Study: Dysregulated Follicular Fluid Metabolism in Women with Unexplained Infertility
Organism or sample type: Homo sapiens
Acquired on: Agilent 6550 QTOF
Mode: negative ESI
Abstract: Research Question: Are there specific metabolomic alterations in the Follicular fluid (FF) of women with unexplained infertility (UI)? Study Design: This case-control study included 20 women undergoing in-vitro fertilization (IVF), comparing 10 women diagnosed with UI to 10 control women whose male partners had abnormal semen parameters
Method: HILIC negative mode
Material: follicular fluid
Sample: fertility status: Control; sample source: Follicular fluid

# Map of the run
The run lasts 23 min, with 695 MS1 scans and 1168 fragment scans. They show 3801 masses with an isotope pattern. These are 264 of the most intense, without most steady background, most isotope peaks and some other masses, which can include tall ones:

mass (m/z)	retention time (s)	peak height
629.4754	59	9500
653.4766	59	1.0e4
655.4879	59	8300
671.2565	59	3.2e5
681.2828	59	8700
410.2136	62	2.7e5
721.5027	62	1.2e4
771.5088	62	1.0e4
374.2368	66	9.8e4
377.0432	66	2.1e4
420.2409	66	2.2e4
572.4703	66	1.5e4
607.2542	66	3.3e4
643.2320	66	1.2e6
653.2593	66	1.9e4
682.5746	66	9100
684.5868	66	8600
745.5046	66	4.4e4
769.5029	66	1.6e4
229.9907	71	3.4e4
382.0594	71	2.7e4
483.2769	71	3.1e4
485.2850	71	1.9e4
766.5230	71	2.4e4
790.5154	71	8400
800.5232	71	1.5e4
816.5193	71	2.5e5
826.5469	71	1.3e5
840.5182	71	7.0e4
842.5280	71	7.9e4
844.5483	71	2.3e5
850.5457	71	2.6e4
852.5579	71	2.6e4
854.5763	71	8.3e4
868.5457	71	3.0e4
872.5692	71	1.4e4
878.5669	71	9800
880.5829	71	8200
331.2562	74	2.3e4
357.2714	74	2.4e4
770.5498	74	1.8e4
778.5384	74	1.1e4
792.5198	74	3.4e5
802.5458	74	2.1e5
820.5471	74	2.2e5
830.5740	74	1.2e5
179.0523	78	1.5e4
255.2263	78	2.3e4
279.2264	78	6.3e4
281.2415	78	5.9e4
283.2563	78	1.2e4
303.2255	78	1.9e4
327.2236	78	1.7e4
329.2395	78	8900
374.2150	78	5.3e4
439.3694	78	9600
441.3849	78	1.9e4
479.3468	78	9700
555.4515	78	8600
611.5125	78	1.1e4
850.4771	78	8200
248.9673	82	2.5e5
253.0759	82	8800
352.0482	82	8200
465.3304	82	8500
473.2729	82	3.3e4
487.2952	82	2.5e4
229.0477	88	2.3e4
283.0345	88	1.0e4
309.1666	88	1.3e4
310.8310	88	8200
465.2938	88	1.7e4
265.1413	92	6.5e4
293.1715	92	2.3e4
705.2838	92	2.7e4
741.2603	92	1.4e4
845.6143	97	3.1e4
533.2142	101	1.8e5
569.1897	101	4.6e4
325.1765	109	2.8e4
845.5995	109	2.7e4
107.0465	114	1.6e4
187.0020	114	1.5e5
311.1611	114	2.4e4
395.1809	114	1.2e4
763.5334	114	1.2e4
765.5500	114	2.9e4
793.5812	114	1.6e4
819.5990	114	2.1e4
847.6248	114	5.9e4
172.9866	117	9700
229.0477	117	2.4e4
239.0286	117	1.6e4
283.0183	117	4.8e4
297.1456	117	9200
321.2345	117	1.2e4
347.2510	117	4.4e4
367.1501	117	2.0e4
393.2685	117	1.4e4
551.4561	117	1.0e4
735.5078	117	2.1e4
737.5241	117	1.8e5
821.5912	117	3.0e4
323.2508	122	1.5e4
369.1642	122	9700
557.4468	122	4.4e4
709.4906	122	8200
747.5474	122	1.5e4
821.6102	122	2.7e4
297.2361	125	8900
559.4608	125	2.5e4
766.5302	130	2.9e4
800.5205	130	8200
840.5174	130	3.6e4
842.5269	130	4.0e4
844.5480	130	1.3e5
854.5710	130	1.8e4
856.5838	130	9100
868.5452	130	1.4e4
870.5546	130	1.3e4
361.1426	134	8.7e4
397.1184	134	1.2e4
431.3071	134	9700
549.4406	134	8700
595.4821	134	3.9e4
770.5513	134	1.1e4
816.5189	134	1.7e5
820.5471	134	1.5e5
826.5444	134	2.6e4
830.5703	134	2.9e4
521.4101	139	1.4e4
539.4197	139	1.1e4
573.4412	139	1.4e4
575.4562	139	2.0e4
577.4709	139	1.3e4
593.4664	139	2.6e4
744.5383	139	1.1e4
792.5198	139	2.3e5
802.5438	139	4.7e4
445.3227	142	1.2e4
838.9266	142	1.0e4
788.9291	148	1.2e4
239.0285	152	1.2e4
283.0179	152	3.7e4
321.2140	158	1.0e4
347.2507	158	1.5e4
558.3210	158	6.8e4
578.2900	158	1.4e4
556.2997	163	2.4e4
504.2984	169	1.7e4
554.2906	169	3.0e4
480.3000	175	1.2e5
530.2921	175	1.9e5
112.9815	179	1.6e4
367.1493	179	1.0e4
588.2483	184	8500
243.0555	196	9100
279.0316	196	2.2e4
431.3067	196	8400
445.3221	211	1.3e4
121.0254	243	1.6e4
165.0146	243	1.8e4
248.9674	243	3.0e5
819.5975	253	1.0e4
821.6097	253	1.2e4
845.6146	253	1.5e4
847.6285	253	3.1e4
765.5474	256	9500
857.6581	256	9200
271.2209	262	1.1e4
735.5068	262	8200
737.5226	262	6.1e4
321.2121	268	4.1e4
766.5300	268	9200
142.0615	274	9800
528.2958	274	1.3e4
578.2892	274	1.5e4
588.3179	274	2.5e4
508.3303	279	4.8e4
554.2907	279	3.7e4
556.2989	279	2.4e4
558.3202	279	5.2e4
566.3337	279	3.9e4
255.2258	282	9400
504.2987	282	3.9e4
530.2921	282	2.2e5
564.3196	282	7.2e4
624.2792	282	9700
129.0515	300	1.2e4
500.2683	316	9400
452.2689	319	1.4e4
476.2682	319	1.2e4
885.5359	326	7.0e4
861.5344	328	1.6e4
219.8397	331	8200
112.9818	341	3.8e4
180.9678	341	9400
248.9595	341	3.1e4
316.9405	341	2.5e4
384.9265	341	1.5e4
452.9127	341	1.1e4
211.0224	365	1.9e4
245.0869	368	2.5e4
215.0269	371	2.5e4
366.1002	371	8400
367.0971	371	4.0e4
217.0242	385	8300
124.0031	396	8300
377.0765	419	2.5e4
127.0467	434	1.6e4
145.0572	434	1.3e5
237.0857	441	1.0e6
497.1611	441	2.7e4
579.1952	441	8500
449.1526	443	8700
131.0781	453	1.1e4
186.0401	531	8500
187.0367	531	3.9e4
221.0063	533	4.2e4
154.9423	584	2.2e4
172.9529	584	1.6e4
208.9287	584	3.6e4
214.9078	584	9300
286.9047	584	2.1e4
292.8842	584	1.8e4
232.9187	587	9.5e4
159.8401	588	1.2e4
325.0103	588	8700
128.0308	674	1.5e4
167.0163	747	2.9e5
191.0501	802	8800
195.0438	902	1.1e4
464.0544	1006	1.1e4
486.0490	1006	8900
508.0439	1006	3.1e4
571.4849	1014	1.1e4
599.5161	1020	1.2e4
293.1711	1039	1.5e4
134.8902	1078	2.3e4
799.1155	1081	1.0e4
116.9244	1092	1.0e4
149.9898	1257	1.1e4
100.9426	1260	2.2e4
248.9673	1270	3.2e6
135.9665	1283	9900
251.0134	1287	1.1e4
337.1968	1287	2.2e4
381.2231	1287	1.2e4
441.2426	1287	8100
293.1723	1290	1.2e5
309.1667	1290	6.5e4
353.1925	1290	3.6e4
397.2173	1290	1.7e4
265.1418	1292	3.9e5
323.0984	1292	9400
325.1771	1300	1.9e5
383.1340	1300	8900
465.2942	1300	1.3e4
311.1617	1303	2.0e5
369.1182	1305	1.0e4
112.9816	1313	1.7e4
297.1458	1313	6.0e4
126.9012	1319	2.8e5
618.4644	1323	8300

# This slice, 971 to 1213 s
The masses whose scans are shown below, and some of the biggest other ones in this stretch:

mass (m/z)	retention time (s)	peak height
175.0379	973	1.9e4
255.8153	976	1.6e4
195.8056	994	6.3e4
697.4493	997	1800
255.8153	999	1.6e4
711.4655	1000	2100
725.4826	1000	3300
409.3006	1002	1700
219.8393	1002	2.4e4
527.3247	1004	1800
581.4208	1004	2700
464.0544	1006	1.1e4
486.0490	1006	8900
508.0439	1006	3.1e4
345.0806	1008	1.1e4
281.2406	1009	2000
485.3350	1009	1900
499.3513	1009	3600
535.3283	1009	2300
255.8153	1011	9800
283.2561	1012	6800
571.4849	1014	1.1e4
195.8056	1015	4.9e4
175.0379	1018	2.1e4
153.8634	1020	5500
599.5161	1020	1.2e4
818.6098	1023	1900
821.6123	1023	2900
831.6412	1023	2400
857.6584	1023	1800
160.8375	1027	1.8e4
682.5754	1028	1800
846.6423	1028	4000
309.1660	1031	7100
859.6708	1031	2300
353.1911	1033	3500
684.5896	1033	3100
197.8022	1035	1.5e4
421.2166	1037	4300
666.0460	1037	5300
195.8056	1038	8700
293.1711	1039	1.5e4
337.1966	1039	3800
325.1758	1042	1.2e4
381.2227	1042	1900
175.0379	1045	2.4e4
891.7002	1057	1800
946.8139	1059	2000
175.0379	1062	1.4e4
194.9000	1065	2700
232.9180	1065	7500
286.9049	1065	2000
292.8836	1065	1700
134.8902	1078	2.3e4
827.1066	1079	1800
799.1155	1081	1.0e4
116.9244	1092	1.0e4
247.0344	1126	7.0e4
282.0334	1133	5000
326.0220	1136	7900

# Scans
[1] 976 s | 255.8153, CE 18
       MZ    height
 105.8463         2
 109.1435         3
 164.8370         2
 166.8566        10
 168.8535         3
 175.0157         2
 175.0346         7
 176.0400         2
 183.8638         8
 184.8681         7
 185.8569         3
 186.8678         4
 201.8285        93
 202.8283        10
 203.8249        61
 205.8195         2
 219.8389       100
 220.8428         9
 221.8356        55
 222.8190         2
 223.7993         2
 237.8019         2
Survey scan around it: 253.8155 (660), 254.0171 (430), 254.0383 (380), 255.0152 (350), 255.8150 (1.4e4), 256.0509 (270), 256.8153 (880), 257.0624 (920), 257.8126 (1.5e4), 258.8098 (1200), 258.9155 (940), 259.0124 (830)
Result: Likely inorganic or metal-containing ion. Confidence 0.80.

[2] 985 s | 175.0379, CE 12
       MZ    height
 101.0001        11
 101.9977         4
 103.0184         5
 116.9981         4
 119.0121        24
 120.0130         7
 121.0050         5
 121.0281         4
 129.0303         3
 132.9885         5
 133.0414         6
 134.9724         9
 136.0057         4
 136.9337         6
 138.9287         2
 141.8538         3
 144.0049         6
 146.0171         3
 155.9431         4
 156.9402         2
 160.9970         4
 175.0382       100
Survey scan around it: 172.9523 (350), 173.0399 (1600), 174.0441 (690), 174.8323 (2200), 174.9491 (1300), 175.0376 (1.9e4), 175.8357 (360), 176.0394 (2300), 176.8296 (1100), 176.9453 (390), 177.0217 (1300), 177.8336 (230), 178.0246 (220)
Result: Best ion formula, uncertain: C10H7O3-. This scan alone may not settle the call.

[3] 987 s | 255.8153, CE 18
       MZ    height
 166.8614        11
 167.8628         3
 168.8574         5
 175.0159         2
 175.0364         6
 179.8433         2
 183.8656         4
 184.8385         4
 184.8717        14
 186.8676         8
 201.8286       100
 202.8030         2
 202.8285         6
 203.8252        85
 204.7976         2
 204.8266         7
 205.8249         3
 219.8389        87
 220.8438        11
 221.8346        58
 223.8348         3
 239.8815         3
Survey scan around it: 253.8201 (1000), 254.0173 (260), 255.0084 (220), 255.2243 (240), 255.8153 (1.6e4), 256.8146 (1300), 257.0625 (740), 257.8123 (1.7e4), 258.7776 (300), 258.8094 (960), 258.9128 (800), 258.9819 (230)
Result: Likely inorganic or metal-containing ion. Confidence 0.80.

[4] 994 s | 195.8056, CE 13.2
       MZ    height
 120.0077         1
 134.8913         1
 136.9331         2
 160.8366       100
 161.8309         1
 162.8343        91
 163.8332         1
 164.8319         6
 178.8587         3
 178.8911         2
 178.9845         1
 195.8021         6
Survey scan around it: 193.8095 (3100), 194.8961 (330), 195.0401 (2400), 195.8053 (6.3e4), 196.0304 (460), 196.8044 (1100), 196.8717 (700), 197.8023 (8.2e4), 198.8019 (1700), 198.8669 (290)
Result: Likely inorganic or metal-containing ion. Confidence 0.80.

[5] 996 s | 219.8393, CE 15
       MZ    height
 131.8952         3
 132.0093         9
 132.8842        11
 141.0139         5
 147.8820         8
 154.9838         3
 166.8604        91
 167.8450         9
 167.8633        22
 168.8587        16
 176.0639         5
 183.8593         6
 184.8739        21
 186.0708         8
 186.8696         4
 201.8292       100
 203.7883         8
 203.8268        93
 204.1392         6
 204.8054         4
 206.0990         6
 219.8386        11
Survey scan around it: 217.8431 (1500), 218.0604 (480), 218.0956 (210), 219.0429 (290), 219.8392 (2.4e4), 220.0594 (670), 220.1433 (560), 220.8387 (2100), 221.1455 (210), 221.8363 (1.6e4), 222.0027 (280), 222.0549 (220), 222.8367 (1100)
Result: Likely inorganic or metal-containing ion. Confidence 0.80.

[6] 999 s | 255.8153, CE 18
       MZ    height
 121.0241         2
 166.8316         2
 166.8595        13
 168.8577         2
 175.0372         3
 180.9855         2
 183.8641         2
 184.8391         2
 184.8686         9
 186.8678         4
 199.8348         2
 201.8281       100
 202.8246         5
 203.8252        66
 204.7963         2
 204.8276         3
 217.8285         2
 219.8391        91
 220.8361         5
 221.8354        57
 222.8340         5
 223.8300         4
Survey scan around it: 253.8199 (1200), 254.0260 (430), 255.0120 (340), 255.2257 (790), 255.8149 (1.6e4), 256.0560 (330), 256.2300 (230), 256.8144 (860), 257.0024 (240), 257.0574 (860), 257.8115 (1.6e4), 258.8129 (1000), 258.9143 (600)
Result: Likely inorganic or metal-containing ion. Confidence 0.80.

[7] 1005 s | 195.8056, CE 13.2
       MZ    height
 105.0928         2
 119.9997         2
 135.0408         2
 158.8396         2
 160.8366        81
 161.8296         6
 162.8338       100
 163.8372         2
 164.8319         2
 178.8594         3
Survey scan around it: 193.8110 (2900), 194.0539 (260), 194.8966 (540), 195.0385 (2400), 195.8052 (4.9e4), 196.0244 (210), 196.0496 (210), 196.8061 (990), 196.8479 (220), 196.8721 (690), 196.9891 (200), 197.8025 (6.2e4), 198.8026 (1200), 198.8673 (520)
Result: Likely inorganic or metal-containing ion. Confidence 0.80.

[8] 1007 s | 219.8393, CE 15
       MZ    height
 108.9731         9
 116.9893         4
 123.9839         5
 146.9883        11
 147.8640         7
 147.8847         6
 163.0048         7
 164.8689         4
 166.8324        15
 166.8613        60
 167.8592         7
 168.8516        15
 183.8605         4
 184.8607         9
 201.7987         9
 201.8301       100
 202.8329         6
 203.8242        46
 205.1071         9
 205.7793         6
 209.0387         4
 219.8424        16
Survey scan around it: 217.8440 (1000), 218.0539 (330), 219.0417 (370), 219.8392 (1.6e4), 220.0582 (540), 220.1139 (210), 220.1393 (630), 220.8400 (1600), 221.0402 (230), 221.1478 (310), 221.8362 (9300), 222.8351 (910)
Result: Likely inorganic or metal-containing ion. Confidence 0.80.

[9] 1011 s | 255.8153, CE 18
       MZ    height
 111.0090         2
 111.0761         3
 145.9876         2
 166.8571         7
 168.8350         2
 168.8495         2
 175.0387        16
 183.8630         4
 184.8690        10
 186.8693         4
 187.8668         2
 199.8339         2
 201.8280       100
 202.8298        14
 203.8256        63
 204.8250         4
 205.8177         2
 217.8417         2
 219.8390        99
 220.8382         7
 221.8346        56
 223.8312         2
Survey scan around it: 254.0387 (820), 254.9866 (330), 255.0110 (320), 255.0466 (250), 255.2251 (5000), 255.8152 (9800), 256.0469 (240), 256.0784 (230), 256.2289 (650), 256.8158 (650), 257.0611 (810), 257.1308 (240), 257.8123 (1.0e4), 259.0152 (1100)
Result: Likely inorganic or metal-containing ion. Confidence 0.80.

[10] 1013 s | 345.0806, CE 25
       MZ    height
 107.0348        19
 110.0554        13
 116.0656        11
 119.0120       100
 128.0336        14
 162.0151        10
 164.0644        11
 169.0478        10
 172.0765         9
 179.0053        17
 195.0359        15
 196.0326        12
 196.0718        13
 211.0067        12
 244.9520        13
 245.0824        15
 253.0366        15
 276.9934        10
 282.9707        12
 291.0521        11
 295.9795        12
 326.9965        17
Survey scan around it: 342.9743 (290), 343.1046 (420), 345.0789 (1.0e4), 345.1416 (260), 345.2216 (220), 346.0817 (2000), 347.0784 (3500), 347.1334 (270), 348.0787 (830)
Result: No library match. No confident formula. By mass alone: 128.0336 C5H6NO3-.

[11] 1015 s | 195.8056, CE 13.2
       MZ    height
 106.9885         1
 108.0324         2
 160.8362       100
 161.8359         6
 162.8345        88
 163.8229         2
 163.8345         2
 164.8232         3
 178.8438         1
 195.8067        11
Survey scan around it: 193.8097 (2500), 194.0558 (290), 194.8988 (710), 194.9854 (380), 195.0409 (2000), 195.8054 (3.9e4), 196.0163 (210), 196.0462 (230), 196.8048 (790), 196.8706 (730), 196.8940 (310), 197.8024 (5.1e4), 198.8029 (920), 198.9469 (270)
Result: Likely inorganic or metal-containing ion. Confidence 0.80.

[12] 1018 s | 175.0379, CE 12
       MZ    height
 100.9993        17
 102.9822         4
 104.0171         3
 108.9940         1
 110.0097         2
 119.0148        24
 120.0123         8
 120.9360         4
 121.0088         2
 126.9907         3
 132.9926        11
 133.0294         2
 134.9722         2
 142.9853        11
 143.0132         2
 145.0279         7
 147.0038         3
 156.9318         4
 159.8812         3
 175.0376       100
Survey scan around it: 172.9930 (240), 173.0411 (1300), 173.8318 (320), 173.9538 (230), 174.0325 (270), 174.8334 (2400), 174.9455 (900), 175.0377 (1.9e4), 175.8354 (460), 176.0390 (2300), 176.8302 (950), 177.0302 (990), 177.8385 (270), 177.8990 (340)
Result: Best ion formula, uncertain: C10H7O3-. This scan alone may not settle the call.

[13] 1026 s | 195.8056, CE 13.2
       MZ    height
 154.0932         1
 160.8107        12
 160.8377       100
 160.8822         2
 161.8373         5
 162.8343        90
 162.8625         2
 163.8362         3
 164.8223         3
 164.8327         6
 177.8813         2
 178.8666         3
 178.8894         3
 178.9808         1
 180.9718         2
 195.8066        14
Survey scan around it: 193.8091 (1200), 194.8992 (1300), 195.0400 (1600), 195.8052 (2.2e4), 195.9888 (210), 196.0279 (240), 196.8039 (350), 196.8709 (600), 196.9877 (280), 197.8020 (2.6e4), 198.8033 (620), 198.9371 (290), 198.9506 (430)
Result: Likely inorganic or metal-containing ion. Confidence 0.80.

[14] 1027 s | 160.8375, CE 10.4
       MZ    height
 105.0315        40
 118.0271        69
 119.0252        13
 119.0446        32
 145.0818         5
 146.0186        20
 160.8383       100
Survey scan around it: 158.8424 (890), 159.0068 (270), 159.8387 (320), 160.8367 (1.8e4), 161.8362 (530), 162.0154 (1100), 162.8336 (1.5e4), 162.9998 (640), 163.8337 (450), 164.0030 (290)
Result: Likely inorganic or metal-containing ion. This scan alone may not settle the call. Confidence 0.64.

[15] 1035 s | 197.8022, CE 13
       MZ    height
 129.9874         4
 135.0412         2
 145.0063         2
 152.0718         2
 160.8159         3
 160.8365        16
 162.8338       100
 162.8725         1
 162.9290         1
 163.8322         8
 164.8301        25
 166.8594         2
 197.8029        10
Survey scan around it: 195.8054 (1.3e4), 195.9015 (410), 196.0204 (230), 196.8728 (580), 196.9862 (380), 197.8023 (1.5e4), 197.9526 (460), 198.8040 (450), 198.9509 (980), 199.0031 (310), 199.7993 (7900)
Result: Likely inorganic or metal-containing ion. Confidence 0.80.

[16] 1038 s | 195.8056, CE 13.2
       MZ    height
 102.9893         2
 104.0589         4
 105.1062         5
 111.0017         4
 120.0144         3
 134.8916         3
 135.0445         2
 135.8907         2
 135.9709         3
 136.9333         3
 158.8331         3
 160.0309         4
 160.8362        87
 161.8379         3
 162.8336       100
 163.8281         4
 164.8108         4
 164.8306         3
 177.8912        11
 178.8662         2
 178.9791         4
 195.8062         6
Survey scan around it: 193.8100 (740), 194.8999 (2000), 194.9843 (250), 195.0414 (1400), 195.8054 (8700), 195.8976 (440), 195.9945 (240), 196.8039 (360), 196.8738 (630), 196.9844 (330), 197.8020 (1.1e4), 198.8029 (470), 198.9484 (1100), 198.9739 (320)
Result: Likely inorganic or metal-containing ion. Confidence 0.80.

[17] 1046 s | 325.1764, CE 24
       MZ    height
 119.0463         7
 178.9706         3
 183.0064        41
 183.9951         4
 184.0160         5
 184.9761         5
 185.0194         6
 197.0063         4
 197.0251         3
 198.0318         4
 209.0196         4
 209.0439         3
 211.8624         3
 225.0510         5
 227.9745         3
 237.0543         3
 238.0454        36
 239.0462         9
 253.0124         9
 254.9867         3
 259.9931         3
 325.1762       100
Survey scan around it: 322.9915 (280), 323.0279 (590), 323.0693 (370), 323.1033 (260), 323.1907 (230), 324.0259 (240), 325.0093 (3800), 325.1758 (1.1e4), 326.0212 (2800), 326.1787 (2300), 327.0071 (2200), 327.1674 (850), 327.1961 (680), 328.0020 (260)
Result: Best ion formula, uncertain: C21H25O3-. This scan alone may not settle the call.

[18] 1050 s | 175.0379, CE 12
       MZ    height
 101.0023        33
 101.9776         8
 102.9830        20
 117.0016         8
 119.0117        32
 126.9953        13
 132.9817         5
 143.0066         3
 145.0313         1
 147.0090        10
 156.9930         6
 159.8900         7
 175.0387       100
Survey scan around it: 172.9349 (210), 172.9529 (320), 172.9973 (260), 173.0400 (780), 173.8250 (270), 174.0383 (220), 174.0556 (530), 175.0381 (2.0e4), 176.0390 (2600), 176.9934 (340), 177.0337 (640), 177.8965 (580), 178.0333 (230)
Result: Best ion formula, uncertain: C10H7O3-. This scan alone may not settle the call.

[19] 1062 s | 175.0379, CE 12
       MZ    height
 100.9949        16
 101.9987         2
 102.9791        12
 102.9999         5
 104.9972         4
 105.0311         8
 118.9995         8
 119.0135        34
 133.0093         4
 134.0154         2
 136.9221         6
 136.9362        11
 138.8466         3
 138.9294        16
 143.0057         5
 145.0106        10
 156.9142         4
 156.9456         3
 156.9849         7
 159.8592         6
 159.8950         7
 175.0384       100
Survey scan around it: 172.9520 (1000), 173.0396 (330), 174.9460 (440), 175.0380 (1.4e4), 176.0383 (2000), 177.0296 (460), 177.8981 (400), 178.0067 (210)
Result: Best ion formula, uncertain: C10H7O3-. This scan alone may not settle the call.

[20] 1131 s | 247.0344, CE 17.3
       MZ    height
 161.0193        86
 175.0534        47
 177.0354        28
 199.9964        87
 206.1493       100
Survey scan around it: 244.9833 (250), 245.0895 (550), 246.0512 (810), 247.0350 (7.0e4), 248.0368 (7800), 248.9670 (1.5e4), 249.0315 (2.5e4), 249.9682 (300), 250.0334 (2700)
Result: Best ion formula, uncertain: C11H7N2O5-. Some main peaks are unassigned, so the spectrum may be mixed.

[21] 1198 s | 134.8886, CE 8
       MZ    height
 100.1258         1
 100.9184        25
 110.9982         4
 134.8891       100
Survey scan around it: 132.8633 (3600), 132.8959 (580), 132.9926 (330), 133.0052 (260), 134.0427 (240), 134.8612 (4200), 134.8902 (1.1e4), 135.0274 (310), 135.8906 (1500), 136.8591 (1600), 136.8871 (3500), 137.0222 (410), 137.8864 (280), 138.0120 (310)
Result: Likely inorganic or metal-containing ion. This scan alone may not settle the call. Confidence 0.78.

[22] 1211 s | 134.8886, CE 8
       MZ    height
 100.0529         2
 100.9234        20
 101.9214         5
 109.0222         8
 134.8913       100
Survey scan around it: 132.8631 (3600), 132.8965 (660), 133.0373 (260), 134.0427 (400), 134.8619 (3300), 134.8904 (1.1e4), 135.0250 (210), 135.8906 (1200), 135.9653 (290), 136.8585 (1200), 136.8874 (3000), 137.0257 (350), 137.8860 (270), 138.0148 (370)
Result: Likely inorganic or metal-containing ion. This scan alone may not settle the call. Confidence 0.78.

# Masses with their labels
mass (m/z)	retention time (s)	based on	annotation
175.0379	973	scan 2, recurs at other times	tentatively C10H7O3- (perhaps background, or a peak's tail)
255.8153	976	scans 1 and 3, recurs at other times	probably an inorganic or metal-containing ion (perhaps background, or a peak's tail)
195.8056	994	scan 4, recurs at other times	probably an inorganic or metal-containing ion (perhaps background, or a peak's tail)
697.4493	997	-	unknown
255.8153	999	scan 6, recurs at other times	probably an inorganic or metal-containing ion (perhaps background, or a peak's tail)
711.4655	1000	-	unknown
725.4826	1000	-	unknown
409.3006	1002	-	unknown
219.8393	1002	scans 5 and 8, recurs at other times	probably an inorganic or metal-containing ion (perhaps background, or a peak's tail)
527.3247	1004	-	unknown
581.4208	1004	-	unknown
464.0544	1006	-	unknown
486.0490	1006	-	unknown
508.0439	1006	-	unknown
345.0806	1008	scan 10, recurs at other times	unknown (perhaps background, or a peak's tail)
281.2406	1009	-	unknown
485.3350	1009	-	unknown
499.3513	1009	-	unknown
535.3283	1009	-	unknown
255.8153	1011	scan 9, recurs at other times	probably an inorganic or metal-containing ion (perhaps background, or a peak's tail)
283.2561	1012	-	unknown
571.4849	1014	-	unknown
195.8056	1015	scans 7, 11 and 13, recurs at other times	probably an inorganic or metal-containing ion (perhaps background, or a peak's tail)
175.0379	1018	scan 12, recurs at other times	tentatively C10H7O3- (perhaps background, or a peak's tail)
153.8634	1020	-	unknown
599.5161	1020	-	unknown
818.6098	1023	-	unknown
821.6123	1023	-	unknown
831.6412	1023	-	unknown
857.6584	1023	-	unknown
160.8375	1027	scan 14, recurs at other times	probably an inorganic or metal-containing ion (perhaps background, or a peak's tail)
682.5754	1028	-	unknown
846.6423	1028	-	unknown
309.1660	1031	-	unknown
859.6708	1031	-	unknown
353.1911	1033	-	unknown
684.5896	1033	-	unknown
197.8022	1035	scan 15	probably an inorganic or metal-containing ion
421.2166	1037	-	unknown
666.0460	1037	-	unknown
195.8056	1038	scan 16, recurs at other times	probably an inorganic or metal-containing ion (perhaps background, or a peak's tail)
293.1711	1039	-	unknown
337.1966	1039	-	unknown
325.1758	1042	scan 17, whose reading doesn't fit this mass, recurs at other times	unknown (perhaps background, or a peak's tail)
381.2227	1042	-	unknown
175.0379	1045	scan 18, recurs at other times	tentatively C10H7O3- (perhaps background, or a peak's tail)
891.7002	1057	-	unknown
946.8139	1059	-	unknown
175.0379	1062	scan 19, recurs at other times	tentatively C10H7O3- (perhaps background, or a peak's tail)
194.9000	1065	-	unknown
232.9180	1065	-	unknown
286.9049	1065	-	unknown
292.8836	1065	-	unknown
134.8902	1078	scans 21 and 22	probably an inorganic or metal-containing ion
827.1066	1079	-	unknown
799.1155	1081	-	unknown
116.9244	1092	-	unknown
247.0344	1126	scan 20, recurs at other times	tentatively C11H7N2O5- (the spectrum may be mixed) (perhaps background, or a peak's tail)
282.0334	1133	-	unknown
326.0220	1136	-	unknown